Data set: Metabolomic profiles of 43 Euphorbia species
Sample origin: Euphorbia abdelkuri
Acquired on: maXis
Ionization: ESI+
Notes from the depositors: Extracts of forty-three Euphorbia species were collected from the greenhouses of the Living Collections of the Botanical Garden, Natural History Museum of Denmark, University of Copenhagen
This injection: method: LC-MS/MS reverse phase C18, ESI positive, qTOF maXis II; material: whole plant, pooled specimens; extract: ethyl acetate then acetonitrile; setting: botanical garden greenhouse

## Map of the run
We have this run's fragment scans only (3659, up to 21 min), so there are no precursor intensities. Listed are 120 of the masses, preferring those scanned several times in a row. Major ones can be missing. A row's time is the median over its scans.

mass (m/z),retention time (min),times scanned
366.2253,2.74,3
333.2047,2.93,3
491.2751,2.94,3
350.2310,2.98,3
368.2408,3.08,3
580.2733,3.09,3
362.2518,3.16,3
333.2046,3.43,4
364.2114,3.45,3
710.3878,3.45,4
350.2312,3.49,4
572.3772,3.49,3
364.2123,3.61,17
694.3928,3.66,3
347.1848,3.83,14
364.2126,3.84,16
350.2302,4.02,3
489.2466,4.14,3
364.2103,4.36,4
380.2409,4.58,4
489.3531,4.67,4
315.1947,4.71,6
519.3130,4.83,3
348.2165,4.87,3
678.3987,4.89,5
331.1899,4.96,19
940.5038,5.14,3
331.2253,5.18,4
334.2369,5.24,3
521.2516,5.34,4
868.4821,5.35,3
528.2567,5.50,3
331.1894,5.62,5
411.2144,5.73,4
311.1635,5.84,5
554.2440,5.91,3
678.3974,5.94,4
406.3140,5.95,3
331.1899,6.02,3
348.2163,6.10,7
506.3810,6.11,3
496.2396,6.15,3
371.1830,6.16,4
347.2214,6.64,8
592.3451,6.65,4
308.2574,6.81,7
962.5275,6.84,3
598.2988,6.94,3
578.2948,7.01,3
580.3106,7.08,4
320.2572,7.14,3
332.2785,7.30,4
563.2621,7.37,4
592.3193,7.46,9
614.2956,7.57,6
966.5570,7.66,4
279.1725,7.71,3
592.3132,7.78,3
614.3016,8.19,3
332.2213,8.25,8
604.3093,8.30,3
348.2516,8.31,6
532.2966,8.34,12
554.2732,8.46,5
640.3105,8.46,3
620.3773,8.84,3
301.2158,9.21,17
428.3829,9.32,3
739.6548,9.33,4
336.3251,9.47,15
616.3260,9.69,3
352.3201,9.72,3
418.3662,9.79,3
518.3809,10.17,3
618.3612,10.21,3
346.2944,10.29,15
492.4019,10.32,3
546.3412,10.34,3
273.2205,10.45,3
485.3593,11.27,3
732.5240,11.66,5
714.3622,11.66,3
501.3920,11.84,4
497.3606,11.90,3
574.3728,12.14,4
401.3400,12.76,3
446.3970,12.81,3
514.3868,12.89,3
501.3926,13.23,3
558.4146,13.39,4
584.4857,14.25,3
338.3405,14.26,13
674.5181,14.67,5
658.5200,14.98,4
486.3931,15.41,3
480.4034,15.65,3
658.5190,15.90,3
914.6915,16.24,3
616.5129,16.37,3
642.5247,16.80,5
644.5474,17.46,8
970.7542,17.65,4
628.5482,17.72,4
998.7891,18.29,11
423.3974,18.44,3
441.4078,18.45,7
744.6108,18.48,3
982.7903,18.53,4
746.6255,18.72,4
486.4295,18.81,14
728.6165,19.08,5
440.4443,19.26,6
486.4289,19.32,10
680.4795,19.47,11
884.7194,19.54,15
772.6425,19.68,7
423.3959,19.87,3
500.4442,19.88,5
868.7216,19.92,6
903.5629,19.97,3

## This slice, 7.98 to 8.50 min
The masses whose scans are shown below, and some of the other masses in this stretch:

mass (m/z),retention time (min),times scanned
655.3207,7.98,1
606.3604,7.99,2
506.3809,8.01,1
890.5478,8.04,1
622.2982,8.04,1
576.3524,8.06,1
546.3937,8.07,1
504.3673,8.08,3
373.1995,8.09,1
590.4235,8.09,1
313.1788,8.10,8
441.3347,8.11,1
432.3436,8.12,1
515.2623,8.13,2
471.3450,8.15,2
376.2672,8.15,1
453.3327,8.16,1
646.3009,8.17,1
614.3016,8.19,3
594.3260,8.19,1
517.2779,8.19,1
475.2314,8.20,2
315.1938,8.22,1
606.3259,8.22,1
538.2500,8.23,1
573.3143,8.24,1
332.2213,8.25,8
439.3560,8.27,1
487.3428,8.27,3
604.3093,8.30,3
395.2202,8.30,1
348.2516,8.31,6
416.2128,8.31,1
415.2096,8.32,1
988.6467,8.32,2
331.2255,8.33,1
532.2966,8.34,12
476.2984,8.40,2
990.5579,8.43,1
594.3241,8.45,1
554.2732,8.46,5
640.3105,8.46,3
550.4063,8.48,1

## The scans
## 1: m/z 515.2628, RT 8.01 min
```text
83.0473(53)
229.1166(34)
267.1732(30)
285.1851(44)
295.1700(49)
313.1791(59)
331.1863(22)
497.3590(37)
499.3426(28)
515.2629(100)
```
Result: No annotation.

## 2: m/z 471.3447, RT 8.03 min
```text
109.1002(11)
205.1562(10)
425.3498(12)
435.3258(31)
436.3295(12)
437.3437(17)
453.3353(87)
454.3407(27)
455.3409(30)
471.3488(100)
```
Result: Small ions: 109.1002 C8H13+.

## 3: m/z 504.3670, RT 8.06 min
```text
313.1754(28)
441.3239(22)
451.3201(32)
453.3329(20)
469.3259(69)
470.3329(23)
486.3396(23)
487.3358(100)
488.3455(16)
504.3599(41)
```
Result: Ion formula probably C30H50NO5+.

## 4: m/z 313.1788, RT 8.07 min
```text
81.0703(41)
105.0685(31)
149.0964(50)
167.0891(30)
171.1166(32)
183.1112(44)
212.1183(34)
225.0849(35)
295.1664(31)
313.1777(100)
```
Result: Ion formula probably C20H25O3+. Some main peaks are unassigned, so the spectrum may be mixed.

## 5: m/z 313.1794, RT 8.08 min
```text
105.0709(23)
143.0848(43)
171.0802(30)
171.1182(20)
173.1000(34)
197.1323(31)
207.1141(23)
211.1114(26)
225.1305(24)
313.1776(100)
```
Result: Ion formula probably C20H25O3+.

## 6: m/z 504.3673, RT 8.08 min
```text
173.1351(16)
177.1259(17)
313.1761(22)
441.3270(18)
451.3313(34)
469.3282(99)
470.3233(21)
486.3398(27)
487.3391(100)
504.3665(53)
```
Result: Ion formula probably C30H50NO5+. Confidence 0.85.
Peak formulas, by exact mass:
- 177.1259 C12H17O+
- 469.3282 C30H45O4+ loss of H2O + NH3
- 470.3233 C29H44NO4+
- 487.3391 C30H47O5+ loss of NH3
- 504.3665 C30H50NO5+ (precursor)

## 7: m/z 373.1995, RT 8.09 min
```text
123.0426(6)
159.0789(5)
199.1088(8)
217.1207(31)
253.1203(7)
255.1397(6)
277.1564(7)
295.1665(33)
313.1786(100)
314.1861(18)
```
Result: Ion C22H29O5+, likely [M+H]+ of C22H28O5; structure open. Confidence 0.81.
Peak formulas, by exact mass:
- 123.0426 C7H7O2+
- 159.0789 C11H11O+
- 217.1207 C14H17O2+
- 253.1203 C17H17O2+
- 277.1564 C20H21O+
- 295.1665 C20H23O2+ loss of C2H6O3
- 313.1786 C20H25O3+ loss of C2H4O2
- 314.1861 C20H26O3+•

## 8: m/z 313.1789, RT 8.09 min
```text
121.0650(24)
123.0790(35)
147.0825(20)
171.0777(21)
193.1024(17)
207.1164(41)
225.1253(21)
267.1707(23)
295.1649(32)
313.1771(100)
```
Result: Composition C20H25O3+; not identified further.

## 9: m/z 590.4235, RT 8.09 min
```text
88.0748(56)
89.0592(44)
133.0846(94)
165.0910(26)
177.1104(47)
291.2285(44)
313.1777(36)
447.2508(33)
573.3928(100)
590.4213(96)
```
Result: Composition C31H60NO9+; not identified further. Confidence 0.96. Likely class: Phenol ethers.
Peak formulas, by exact mass:
- 291.2285 C19H31O2+
- 313.1777 C20H25O3+
- 590.4213 C31H60NO9+ (precursor)

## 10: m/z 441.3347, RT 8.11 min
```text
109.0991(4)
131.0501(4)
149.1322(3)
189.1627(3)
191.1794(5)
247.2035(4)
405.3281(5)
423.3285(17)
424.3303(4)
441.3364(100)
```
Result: Not annotated.

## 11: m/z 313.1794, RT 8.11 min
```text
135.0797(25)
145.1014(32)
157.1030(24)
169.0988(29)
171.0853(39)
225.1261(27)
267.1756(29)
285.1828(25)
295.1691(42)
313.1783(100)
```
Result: Composition C20H25O3+; not identified further. This scan alone may not settle the call.

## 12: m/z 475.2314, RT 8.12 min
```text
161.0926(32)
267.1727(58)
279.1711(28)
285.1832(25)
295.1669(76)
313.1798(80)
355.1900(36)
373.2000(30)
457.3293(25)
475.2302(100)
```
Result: Neutral losses: C6H10O5 to 313.1798, C6H12O6 to 295.1669.

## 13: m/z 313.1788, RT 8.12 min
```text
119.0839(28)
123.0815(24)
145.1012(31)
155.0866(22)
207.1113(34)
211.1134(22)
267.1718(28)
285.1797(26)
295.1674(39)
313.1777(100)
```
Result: Ion formula probably C20H25O3+.

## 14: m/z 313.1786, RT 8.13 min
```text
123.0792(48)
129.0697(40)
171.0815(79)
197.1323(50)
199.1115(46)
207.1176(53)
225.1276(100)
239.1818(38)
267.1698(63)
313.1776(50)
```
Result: Composition C20H25O3+; not identified further. This scan alone may not settle the call.

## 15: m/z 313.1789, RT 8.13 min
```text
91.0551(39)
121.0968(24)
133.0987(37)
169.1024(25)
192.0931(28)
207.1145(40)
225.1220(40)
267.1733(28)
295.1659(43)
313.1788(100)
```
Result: Composition C20H25O3+; not identified further.

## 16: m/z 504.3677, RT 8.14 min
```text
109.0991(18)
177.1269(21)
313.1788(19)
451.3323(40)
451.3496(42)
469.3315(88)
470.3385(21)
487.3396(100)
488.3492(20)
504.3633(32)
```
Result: Ion formula probably C30H50NO5+. This scan alone may not settle the call.

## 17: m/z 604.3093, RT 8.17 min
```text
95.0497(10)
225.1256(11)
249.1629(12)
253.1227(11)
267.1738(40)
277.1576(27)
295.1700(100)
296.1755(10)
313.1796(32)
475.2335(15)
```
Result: Composition C32H46NO10+; not identified further. Confidence 1.00.
Peak formulas, by exact mass:
- 225.1256 C16H17O+
- 249.1629 C19H21+
- 267.1738 C19H23O+
- 277.1576 C20H21O+
- 313.1796 C23H23N+•
- 475.2335 C29H33NO5+•

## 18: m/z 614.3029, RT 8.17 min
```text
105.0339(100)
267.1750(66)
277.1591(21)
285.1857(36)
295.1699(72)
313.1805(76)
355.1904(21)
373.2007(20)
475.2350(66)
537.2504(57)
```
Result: Unassigned.

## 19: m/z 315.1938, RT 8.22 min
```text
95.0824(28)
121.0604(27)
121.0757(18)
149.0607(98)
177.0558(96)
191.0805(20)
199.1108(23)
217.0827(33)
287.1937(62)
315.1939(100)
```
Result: Ion formula probably C20H27O3+.

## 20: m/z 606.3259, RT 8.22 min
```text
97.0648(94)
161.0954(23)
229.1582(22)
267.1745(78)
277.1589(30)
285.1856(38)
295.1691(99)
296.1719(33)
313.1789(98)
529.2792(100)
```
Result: Small ions: 97.0648 C6H9O+.

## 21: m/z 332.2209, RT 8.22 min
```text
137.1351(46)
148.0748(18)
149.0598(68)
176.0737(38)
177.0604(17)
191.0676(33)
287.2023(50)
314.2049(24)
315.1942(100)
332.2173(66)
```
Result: Neutral losses: NH3 to 315.1942.

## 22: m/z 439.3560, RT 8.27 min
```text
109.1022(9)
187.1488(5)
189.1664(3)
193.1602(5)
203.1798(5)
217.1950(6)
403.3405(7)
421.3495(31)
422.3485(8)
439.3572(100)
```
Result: Not annotated.

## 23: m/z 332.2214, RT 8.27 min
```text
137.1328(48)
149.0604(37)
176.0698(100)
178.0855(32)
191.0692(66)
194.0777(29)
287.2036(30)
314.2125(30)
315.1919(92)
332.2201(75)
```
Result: Ion formula probably C20H30NO3+. This scan alone may not settle the call. Confidence 0.80.
Peak formulas, by exact mass:
- 176.0698 C10H10NO2+
- 178.0855 C10H12NO2+
- 191.0692 C11H11O3+
- 315.1919 C20H27O3+ loss of NH3
- 332.2201 C20H30NO3+ (precursor)

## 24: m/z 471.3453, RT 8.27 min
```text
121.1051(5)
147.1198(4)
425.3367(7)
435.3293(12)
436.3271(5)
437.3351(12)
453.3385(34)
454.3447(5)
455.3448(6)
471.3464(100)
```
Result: Composition C30H47O4+; not identified further.

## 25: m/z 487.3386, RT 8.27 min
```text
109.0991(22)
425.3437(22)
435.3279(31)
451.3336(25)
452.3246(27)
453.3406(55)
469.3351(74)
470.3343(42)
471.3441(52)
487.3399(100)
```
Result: Composition C30H47O5+; not identified further.

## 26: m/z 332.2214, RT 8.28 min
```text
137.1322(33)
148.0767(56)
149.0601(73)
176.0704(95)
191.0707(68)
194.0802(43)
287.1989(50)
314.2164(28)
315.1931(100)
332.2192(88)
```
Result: Ion formula probably C20H30NO3+. This scan alone may not settle the call. Confidence 0.71.
Peak formulas, by exact mass:
- 137.1322 C10H17+
- 176.0704 C10H10NO2+
- 194.0802 C10H12NO3+
- 287.1989 C19H27O2+ loss of CH3NO
- 315.1931 C20H27O3+ loss of NH3
- 332.2192 C20H30NO3+ (precursor)

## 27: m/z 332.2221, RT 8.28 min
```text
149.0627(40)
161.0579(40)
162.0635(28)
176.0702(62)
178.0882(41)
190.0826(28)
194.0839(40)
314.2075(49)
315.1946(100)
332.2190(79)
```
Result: Ion formula probably C20H30NO3+. This scan alone may not settle the call.

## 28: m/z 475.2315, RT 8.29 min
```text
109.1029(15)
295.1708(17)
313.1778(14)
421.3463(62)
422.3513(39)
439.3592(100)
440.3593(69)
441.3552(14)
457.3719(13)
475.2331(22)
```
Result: Neutral losses: C6H10O5 to 313.1778.

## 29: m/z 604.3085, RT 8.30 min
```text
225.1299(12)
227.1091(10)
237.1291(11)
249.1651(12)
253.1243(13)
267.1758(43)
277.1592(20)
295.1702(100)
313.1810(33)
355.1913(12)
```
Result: Composition C32H46NO10+; not identified further.

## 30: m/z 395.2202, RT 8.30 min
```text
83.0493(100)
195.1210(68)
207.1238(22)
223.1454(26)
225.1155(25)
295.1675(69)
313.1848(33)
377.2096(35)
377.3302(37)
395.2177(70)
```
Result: Ion formula probably C25H31O4+. Some main peaks are unassigned, so the spectrum may be mixed.

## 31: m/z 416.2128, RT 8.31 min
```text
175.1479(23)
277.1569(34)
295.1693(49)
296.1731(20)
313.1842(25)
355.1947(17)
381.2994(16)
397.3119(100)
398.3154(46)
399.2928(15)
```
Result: Ion formula probably C24H31O6+. The selected precursor is its M+1 isotope peak.

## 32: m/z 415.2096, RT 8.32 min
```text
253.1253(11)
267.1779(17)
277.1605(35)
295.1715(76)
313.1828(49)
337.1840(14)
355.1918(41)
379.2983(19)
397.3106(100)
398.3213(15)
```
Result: Composition C24H31O6+; not identified further.

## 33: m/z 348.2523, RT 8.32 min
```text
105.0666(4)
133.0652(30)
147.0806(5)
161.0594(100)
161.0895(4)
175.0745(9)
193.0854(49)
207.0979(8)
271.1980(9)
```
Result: Ranked ion formulas (unconfirmed): C21H34NO3+ 0.74. Top candidate: [M+H]+ of C21H33NO3. If C21H34NO3+: assigned product ions: 193.0854 C11H13O3+, 175.0745 C11H11O2+, 161.0594 C10H9O2+.

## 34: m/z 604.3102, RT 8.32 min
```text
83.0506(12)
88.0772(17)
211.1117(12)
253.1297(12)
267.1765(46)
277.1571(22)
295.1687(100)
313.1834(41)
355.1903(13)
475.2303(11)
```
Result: Ion C32H46NO10+, likely [M+NH4]+ of C32H42O10; structure open. Confidence 0.98.
Peak formulas, by exact mass:
- 253.1297 C13H19NO4+•
- 277.1571 C20H21O+
- 295.1687 C20H23O2+
- 313.1834 C13H29O8+
- 475.2303 C26H35O8+

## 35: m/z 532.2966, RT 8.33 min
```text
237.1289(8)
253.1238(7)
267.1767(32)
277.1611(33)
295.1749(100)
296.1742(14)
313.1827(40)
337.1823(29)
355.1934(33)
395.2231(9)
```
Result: Level 4: C22H42N7O6P | [M+H]+.
Peak formulas, by exact mass:
- 313.1827 C12H23N7O3+•

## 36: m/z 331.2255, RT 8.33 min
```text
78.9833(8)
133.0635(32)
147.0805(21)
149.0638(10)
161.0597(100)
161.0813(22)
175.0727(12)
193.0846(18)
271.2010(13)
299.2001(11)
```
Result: Neutral losses: CH4O to 299.2001.

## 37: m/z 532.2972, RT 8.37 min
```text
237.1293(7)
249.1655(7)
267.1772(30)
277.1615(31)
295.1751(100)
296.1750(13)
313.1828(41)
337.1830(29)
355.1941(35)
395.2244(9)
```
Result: C22H43N7O6P+ fits the precursor's mass; [M+H]+ of C22H42N7O6P. Structure not assigned.
Peak formulas, by exact mass:
- 249.1655 C8H21N6O3+
- 313.1828 C12H23N7O3+•
- 337.1830 C14H23N7O3+•

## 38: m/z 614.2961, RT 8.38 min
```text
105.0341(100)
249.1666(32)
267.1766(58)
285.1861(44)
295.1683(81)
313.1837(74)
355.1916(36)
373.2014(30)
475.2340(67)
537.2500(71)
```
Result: Composition C33H44NO10+; not identified further. Confidence 0.92.
Peak formulas, by exact mass:
- 295.1683 C20H23O2+
- 313.1837 C13H29O8+
- 355.1916 C25H25NO+•
- 373.2014 C25H27NO2+•
- 475.2340 C29H33NO5+•

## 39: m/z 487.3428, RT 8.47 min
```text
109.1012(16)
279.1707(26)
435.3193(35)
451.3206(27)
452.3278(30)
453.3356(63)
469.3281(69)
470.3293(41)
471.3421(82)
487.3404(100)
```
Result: Neutral losses: 2 H2O to 451.3206. Small ions: 109.1012 C8H13+.

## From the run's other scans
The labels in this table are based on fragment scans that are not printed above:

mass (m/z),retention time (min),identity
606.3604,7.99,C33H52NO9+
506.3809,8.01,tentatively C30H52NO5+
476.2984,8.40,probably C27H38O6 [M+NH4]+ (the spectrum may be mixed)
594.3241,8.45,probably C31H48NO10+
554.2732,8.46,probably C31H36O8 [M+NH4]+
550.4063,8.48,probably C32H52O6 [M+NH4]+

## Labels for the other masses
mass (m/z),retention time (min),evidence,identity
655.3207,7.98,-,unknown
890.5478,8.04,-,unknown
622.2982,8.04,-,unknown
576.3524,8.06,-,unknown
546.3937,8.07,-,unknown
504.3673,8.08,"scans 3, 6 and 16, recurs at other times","tentatively C30H50NO5+ (perhaps background, or a peak's tail)"
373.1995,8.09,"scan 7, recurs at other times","probably C22H28O5 [M+H]+ (perhaps background, or a peak's tail)"
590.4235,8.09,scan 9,C31H60NO9+
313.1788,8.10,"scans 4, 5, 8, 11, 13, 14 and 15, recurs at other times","tentatively C20H25O3+ (the spectrum may be mixed) (perhaps background, or a peak's tail)"
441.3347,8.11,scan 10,unknown
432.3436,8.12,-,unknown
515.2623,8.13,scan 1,unknown
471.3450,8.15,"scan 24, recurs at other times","probably C30H47O4+ (perhaps background, or a peak's tail)"
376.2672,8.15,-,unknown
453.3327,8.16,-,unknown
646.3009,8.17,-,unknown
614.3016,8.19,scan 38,C33H44NO10+
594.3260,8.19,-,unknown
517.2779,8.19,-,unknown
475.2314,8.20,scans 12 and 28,unknown
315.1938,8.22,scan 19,tentatively C20H27O3+
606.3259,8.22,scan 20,unknown
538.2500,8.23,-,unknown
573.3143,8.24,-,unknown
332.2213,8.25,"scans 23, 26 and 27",tentatively C20H30NO3+
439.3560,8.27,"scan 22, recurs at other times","unknown (perhaps background, or a peak's tail)"
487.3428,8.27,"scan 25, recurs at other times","probably C30H47O5+ (perhaps background, or a peak's tail)"
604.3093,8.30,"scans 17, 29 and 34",probably C32H42O10 [M+NH4]+
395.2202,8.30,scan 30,tentatively C25H31O4+ (the spectrum may be mixed)
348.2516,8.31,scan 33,unknown
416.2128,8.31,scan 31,perhaps an isotope peak of C24H31O6+
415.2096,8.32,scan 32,probably C24H31O6+
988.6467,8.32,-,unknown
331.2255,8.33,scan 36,unknown
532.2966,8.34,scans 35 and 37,probably C22H42N7O6P [M+H]+
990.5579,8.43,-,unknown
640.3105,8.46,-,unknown